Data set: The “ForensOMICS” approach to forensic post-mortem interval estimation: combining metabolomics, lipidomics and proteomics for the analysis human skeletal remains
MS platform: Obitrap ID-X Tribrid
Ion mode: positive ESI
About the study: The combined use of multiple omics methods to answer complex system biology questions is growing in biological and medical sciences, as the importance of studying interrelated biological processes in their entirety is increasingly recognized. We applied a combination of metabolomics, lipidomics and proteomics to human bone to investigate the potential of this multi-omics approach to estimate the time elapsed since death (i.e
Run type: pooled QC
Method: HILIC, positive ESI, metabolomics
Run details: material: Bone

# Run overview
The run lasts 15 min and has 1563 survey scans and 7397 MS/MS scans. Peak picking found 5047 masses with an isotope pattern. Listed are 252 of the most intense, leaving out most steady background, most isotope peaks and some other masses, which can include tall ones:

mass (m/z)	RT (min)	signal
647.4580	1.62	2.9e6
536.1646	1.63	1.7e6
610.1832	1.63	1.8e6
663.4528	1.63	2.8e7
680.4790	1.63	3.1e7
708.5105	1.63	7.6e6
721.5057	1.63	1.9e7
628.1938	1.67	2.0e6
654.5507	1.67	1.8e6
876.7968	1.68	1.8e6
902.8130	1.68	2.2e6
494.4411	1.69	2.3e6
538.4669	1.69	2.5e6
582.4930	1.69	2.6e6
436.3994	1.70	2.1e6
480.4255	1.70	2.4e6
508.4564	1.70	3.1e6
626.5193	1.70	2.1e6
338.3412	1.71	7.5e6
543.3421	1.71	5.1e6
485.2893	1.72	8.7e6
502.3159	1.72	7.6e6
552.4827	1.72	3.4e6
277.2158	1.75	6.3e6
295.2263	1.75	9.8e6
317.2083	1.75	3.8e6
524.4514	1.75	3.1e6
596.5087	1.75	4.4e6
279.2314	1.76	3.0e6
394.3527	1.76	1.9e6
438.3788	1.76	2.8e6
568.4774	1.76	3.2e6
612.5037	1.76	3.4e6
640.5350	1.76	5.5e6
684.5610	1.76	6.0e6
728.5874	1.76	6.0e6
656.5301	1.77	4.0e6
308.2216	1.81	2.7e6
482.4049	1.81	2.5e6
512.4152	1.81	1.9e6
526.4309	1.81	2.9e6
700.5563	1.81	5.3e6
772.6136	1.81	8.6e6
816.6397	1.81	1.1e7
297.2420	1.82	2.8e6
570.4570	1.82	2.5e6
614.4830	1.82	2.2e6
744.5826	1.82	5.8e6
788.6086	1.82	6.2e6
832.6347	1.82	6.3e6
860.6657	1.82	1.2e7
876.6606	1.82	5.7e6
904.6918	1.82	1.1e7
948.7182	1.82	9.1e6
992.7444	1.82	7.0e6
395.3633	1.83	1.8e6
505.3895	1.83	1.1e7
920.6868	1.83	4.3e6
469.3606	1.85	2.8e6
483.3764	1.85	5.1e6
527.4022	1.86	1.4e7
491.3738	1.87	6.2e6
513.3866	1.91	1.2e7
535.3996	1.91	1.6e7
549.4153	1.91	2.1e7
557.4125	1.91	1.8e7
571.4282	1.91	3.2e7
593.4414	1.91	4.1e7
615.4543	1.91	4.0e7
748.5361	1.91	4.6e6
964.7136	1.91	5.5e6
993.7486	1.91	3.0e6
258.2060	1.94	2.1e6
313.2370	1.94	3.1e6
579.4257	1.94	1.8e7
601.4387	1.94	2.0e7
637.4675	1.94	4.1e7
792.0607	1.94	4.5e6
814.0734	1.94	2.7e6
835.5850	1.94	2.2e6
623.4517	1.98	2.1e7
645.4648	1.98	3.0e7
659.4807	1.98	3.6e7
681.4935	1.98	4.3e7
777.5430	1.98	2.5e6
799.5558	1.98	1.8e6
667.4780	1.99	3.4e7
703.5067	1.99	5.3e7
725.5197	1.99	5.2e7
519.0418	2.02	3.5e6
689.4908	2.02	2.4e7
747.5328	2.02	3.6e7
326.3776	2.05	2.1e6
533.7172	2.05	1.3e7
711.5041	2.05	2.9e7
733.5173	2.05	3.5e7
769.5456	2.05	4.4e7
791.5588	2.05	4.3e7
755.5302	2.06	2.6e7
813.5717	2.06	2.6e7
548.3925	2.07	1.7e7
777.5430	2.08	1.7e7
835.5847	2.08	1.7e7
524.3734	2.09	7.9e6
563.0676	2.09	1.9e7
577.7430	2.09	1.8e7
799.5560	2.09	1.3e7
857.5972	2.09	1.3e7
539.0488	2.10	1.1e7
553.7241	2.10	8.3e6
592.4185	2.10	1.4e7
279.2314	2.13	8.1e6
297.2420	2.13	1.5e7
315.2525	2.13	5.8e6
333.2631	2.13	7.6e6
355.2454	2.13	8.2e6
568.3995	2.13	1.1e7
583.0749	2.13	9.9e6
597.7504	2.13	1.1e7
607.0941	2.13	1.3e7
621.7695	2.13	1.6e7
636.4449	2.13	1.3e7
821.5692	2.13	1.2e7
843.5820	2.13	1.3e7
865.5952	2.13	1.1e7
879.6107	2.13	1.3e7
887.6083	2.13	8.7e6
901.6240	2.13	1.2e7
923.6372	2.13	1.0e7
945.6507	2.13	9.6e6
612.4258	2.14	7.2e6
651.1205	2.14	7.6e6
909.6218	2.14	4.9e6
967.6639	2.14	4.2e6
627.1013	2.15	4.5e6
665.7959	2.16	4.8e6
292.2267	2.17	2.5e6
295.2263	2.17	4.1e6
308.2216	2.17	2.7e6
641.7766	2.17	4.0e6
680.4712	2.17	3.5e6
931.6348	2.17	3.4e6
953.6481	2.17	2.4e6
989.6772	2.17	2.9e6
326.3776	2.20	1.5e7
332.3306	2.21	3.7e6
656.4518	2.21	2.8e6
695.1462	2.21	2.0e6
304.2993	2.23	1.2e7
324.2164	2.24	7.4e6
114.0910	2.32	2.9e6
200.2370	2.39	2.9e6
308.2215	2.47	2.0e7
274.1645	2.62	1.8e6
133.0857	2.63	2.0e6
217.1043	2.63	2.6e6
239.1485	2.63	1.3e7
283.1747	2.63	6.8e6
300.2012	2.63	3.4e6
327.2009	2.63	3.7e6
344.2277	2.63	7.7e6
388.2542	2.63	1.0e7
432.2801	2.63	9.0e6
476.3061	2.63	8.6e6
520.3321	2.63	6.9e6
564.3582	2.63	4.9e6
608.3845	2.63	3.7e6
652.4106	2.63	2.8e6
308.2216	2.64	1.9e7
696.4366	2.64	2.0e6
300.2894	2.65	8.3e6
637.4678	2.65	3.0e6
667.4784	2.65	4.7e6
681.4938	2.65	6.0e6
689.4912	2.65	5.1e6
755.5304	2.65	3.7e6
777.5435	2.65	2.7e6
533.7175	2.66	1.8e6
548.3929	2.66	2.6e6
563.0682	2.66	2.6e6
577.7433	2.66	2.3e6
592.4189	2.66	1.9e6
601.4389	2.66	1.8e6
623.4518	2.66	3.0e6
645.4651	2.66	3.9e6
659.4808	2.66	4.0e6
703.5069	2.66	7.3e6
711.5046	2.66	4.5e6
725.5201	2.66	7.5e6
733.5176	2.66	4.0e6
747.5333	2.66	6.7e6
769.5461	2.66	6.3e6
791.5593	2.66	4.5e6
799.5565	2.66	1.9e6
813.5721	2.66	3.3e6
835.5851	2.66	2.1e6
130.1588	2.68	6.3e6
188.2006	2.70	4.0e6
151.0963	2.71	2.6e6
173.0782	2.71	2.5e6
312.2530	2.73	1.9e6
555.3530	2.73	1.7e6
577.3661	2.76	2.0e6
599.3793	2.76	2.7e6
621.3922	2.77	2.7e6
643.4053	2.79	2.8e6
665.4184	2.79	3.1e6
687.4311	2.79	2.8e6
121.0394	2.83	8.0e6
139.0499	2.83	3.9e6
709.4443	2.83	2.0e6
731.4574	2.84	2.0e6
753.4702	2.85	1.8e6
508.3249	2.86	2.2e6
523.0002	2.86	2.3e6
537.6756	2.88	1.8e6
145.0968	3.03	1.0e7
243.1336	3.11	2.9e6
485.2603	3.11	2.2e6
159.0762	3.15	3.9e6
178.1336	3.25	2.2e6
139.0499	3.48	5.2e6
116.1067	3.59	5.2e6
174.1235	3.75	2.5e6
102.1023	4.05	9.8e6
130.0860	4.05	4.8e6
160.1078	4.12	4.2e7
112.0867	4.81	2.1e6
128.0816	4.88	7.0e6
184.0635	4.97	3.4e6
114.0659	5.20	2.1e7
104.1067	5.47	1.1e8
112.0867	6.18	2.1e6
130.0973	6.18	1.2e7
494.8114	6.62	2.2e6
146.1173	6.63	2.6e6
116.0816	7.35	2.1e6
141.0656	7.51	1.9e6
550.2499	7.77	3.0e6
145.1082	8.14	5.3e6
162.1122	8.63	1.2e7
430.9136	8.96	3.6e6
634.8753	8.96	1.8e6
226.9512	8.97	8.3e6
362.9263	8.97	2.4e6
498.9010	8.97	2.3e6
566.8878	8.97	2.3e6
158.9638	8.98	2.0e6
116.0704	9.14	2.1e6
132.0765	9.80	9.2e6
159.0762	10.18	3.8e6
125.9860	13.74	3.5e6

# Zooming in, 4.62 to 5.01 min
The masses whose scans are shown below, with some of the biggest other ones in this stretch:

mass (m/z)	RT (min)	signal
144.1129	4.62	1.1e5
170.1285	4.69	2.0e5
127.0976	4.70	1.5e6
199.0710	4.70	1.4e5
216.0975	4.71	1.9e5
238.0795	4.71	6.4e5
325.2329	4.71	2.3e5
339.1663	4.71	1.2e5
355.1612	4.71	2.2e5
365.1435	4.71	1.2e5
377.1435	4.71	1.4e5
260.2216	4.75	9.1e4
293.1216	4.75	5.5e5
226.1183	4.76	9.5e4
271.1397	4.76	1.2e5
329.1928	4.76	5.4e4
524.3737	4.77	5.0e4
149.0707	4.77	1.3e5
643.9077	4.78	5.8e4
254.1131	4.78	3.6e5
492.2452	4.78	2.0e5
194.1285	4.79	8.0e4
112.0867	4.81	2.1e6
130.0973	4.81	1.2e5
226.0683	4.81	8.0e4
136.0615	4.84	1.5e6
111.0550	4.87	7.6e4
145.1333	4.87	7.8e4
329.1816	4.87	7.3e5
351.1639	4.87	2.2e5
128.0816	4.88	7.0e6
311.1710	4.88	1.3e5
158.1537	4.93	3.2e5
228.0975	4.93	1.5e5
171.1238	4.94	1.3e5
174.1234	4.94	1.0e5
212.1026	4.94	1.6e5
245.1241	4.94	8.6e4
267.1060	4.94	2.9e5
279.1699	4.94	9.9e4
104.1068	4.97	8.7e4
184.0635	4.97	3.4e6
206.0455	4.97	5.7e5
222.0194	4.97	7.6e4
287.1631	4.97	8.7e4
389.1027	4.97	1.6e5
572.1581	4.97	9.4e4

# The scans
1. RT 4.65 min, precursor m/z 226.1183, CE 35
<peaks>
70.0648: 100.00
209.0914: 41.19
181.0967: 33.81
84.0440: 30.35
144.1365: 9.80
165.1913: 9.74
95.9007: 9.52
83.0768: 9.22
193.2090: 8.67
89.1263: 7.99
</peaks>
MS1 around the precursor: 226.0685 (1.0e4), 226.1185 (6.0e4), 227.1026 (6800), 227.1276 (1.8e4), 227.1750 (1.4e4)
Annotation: Likely formula C10H15N3O3 ([M+H]+, ion C10H16N3O3+).
Fragment ions:
  m/z 70.0648 C4H8N+
  m/z 84.0440 C4H6NO+
  m/z 181.0967 C9H13N2O2+ (loss of CH3NO)
  m/z 209.0914 C10H13N2O3+ (loss of NH3)
Chance of each structure for C10H15N3O3 [M+H]+:
  NC(=O)CCC1NC(=O)C2CCCN2C1=O (in silico): 20%
  NC(=O)C1CCC(=O)N2CCCC2C(=O)N1: 4%
  NC(=O)C1CCCN1C(=O)C1CCC(=O)N1: 3%
  none of these: 73%

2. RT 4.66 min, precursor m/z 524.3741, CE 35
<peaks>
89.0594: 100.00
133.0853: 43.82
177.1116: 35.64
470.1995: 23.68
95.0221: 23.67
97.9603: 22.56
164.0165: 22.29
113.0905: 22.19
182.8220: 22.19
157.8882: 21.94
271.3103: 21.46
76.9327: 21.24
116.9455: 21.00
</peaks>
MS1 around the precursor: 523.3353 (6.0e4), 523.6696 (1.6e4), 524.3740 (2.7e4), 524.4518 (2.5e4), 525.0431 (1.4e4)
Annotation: Unassigned. The spectrum may be mixed.

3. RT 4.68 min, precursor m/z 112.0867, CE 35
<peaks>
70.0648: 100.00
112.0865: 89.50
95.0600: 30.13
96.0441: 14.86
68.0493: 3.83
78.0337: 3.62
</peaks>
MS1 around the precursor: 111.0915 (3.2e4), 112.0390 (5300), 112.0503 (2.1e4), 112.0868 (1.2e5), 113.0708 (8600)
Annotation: The ion is C5H10N3+.
Fragment ions:
  m/z 70.0648 C4H8N+ (loss of CH2N2)
  m/z 95.0600 C5H7N2+ (loss of NH3)
  m/z 112.0865 precursor

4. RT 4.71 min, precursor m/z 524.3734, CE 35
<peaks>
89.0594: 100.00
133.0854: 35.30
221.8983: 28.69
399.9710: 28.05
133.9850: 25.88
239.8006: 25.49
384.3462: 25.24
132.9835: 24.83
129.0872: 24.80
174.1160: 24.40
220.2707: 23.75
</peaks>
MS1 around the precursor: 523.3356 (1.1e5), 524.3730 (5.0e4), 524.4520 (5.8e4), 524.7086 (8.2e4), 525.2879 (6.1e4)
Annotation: Unassigned. The spectrum may be mixed.

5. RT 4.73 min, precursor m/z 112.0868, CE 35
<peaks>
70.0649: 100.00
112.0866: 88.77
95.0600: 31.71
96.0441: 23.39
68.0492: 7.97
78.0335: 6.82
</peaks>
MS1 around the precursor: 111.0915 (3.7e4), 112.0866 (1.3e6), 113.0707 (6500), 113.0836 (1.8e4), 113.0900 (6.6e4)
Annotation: Likely formula C5H9N3 ([M+H]+, ion C5H10N3+).
Fragment ions:
  m/z 68.0492 C4H6N+ (loss of CH4N2)
  m/z 70.0649 C4H8N+ (loss of CH2N2)
  m/z 95.0600 C5H7N2+ (loss of NH3)
  m/z 112.0866 precursor
Chance of each structure for C5H9N3 [M+H]+:
  2,5-dihydropyrrole-1-carboximidamide, N=C(N)N1CC=CC1: 29%
  5-imino-3,4-dihydro-2H-pyridin-6-amine, N=C1CCCN=C1N: 6%
  none of these: 65%

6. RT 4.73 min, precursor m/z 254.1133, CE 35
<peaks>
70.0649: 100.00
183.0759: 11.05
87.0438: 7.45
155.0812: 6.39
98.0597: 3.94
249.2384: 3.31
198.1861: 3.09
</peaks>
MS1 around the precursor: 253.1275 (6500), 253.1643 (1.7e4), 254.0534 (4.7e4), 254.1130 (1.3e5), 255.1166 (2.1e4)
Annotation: The ion is C11H16N3O4+. Likely class: Carboxylic acids and derivatives.
Fragment ions:
  m/z 70.0649 C4H8N+
  m/z 87.0438 C4H7O2+
  m/z 155.0812 C7H11N2O2+ (loss of C4H5NO2)
  m/z 183.0759 C8H11N2O3+ (loss of C3H5NO)

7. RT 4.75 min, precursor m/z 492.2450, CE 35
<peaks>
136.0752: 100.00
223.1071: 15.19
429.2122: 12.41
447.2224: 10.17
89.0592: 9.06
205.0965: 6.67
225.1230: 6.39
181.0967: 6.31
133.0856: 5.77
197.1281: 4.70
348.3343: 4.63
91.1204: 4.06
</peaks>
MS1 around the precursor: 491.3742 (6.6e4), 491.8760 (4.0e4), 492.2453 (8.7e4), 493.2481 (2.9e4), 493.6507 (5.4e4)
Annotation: Ion formula probably C23H34N5O7+.
Fragment ions:
  m/z 89.0592 C4H9O2+
  m/z 133.0856 C6H13O3+
  m/z 136.0752 C8H10NO+
  m/z 181.0967 C9H13N2O2+
  m/z 197.1281 C10H17N2O2+
  m/z 205.0965 C11H13N2O2+
  m/z 223.1071 C11H15N2O3+
  m/z 225.1230 C11H17N2O3+
  m/z 429.2122 C22H29N4O5+ (loss of CH5NO2)
  m/z 447.2224 C22H31N4O6+ (loss of CH3NO)

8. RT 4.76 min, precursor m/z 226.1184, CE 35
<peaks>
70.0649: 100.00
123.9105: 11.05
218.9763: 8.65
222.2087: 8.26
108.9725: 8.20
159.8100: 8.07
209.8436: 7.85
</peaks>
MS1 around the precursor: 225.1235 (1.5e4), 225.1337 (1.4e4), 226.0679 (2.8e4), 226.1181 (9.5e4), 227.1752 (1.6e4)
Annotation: Ion formula probably C10H16N3O3+.
Fragment ions:
  m/z 70.0649 C4H8N+

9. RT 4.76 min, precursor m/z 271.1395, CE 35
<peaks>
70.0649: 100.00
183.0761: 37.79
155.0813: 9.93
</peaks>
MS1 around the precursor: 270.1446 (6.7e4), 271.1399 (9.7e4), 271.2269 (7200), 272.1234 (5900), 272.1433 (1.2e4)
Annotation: Likely formula C11H18N4O4 ([M+H]+, ion C11H19N4O4+). Likely class: Carboxylic acids and derivatives.
Fragment ions:
  m/z 70.0649 C4H8N+
  m/z 155.0813 C7H11N2O2+
  m/z 183.0761 C8H11N2O3+ (loss of C3H8N2O)
Chance of each structure for C11H18N4O4 [M+H]+:
  CC(NC(=O)C1CCCN1C(=O)CNC=O)C(N)=O (in silico): 11%
  CC(NC(=O)CNC(=O)C1CCCN1C=O)C(N)=O (in silico): 8%
  none of these: 81%

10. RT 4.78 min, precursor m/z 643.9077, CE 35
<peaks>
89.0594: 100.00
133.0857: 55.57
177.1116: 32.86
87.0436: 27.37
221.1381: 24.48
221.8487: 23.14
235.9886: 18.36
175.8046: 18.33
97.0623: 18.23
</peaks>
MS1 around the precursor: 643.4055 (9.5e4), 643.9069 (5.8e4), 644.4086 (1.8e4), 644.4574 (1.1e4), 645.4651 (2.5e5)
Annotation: No annotation. The spectrum may be mixed.

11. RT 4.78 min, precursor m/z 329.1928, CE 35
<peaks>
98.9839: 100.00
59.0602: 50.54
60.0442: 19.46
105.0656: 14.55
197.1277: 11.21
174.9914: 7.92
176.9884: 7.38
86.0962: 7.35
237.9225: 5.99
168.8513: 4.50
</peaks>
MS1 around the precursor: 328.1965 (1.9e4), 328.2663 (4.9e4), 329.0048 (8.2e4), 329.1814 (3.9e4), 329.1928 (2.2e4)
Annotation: No annotation. The spectrum may be mixed.

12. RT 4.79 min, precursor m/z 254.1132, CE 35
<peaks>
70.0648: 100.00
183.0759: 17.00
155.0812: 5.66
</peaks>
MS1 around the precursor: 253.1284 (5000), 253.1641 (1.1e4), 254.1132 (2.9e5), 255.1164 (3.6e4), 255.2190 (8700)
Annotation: The ion is C11H16N3O4+. Likely class: Carboxylic acids and derivatives.
Fragment ions:
  m/z 70.0648 C4H8N+
  m/z 155.0812 C7H11N2O2+ (loss of C4H5NO2)
  m/z 183.0759 C8H11N2O3+ (loss of C3H5NO)

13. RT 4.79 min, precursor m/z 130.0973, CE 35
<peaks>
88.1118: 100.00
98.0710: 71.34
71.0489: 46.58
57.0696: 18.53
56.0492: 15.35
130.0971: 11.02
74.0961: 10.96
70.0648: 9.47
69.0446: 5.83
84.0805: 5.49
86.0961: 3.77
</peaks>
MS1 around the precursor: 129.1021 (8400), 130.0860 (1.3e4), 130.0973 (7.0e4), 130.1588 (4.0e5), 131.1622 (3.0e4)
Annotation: Likely formula C5H11N3O ([M+H]+, ion C5H12N3O+). The spectrum may be mixed.
Fragment ions:
  m/z 56.0492 C3H6N+ (loss of C2H6N2O)
  m/z 57.0696 C4H9+ (loss of CH3N3O)
  m/z 69.0446 C3H5N2+ (loss of C2H7NO)
  m/z 70.0648 C4H8N+ (loss of CH4N2O)
  m/z 71.0489 C4H7O+ (loss of CH5N3)
  m/z 74.0961 C4H12N+ (loss of CN2O)
  m/z 98.0710 C4H8N3+ (loss of CH4O)
  m/z 130.0971 precursor
Chance of each structure for C5H11N3O [M+H]+:
  5-(methoxymethyl)-4,5-dihydro-1H-imidazol-2-amine, COCC1CN=C(N)N1: 13%
  1-azido-4-methoxybutane, COCCCCN=[N+]=[N-]: 7%
  none of these: 80%

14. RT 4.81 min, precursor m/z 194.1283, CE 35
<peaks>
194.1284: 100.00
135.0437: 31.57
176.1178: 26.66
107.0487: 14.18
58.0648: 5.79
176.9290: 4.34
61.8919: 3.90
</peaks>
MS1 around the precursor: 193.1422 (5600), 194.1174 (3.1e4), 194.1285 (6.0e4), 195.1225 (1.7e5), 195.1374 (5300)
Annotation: The ion is C10H16N3O+.
Fragment ions:
  m/z 58.0648 C3H8N+
  m/z 107.0487 C7H7O+ (loss of C3H9N3)
  m/z 176.1178 C10H14N3+ (loss of H2O)
  m/z 194.1284 precursor

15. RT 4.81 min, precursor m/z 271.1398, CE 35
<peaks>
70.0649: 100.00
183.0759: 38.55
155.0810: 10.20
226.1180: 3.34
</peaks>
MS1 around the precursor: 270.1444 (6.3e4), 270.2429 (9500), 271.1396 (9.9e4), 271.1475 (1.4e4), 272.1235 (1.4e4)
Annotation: Likely formula C11H18N4O4 ([M+H]+, ion C11H19N4O4+). Likely class: Carboxylic acids and derivatives.
Fragment ions:
  m/z 70.0649 C4H8N+
  m/z 155.0810 C7H11N2O2+
  m/z 183.0759 C8H11N2O3+ (loss of C3H8N2O)
Chance of each structure for C11H18N4O4 [M+H]+:
  CC(NC(=O)C1CCCN1C(=O)CNC=O)C(N)=O (in silico): 11%
  CC(NC(=O)CNC(=O)C1CCCN1C=O)C(N)=O (in silico): 8%
  none of these: 81%

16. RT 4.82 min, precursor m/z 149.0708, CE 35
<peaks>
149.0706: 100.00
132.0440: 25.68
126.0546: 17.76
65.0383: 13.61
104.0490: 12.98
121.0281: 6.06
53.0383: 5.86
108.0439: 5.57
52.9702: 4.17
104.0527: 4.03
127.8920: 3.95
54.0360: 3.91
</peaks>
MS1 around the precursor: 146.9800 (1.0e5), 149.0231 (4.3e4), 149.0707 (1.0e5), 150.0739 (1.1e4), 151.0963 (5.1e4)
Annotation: Likely formula C8H8N2O ([M+H]+, ion C8H9N2O+).
Fragment ions:
  m/z 53.0383 C4H5+ (loss of C4H4N2O)
  m/z 65.0383 C5H5+ (loss of C3H4N2O)
  m/z 104.0490 C7H6N+ (loss of CH3NO)
  m/z 108.0439 C6H6NO+ (loss of C2H3N)
  m/z 132.0440 C8H6NO+ (loss of NH3)
  m/z 149.0706 precursor

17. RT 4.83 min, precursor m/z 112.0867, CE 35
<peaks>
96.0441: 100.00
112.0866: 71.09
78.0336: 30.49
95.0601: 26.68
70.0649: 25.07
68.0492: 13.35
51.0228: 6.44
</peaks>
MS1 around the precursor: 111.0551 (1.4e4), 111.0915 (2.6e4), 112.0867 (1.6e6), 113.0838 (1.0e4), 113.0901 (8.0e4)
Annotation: Likely formula C5H9N3 ([M+H]+, ion C5H10N3+).

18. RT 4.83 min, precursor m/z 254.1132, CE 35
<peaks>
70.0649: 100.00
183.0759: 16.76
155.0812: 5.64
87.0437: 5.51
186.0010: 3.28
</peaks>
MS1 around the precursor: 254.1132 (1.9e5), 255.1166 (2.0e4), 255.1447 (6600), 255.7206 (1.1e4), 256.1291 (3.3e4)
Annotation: The ion is C11H16N3O4+.
Fragment ions:
  m/z 70.0649 C4H8N+
  m/z 87.0437 C4H7O2+
  m/z 155.0812 C7H11N2O2+ (loss of C4H5NO2)
  m/z 183.0759 C8H11N2O3+ (loss of C3H5NO)

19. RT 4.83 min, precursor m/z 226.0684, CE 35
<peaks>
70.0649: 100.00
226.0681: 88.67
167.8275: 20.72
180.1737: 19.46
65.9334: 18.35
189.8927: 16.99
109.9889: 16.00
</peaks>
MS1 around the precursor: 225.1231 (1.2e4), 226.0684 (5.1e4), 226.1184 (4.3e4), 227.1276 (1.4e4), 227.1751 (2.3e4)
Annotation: Formula candidates: C14H12NS+, score 0.12.

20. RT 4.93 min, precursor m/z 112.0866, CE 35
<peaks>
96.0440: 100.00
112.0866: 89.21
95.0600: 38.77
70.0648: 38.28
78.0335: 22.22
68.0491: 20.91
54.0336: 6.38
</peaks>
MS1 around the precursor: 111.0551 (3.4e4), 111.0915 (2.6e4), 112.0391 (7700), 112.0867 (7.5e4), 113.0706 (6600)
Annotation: The ion is C5H10N3+. Possibly formed in the source.

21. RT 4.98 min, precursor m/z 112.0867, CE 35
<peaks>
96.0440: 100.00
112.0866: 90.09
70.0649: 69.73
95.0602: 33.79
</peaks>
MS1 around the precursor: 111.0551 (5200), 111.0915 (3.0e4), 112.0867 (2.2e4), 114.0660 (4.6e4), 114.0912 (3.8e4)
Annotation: The ion is C5H10N3+. Possibly formed in the source.
Fragment ions:
  m/z 70.0649 C4H8N+ (loss of CH2N2)
  m/z 95.0602 C5H7N2+ (loss of NH3)
  m/z 112.0866 precursor

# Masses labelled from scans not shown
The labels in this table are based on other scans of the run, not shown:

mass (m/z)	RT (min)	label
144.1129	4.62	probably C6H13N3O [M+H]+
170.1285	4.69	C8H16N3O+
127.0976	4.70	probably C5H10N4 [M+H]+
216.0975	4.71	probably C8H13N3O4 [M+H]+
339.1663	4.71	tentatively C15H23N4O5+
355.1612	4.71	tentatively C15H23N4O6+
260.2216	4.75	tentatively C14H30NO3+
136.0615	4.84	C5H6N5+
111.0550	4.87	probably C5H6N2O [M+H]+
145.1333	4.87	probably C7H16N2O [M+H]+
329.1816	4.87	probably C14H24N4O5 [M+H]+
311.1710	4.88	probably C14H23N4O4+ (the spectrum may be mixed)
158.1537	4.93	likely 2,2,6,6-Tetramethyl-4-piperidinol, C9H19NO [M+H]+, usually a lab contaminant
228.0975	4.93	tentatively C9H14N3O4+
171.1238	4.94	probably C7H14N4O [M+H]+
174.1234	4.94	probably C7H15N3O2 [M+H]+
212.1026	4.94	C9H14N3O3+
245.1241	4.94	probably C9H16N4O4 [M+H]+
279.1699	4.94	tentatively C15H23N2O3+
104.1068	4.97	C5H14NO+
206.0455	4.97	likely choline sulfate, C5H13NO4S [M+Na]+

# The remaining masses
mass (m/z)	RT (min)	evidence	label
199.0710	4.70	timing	probably [M+H-NH3]+ of the molecule that gives 216.0975 (C8H13N3O4)
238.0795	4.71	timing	probably [M+Na]+ of the molecule that gives 216.0975 (C8H13N3O4)
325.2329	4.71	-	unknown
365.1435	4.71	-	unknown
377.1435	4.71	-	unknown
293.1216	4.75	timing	probably [M+Na]+ of the molecule that gives 271.1397 (C11H18N4O4)
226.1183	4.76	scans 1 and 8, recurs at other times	probably C10H15N3O3 [M+H]+ (perhaps background, or a peak's tail)
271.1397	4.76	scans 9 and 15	probably C11H18N4O4 [M+H]+
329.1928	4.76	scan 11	unknown
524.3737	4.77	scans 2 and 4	unknown
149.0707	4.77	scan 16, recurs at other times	probably C8H8N2O [M+H]+ (perhaps background, or a peak's tail)
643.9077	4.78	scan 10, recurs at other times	unknown (perhaps background, or a peak's tail)
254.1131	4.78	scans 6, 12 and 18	C11H16N3O4+
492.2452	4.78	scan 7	tentatively C23H34N5O7+
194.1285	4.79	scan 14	C10H16N3O+
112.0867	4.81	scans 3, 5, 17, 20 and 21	probably C5H9N3 [M+H]+
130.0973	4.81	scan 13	probably C5H11N3O [M+H]+ (the spectrum may be mixed)
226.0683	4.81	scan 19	unknown
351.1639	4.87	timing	probably [M+Na]+ of the molecule that gives 329.1816 (C14H24N4O5)
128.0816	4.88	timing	probably [M+NH4]+ of the molecule that gives 111.0550 (C5H6N2O)
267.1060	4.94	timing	probably [M+Na]+ of the molecule that gives 245.1241 (C9H16N4O4)
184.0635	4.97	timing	probably [M+H]+ of the molecule that gives 206.0455 (likely choline sulfate)
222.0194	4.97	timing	probably [M+K]+ of the molecule that gives 206.0455 (likely choline sulfate)
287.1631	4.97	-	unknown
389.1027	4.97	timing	probably [2M+Na]+ of the molecule that gives 206.0455 (likely choline sulfate)
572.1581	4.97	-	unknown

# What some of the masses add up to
- At 4.71 min, 3 masses probably come from one molecule, C8H13N3O4: 216.0975 [M+H]+, 238.0795 [M+Na]+ and 199.0710 [M+H-NH3]+.
- At 4.76 min, 2 masses probably come from one molecule, C11H18N4O4: 271.1397 [M+H]+ and 293.1216 [M+Na]+.
- At 4.87 min, 2 masses probably come from one molecule, C14H24N4O5: 329.1816 [M+H]+ and 351.1639 [M+Na]+.
- At 4.87 min, 2 masses probably come from one molecule, C5H6N2O: 111.0550 [M+H]+ and 128.0816 [M+NH4]+.
- At 4.94 min, 2 masses probably come from one molecule, C9H16N4O4: 245.1241 [M+H]+ and 267.1060 [M+Na]+.
- At 4.97 min, 4 masses probably come from one molecule, likely choline sulfate (C5H13NO4S): 206.0455 [M+Na]+, 184.0635 [M+H]+, 222.0194 [M+K]+ and 389.1027 [2M+Na]+.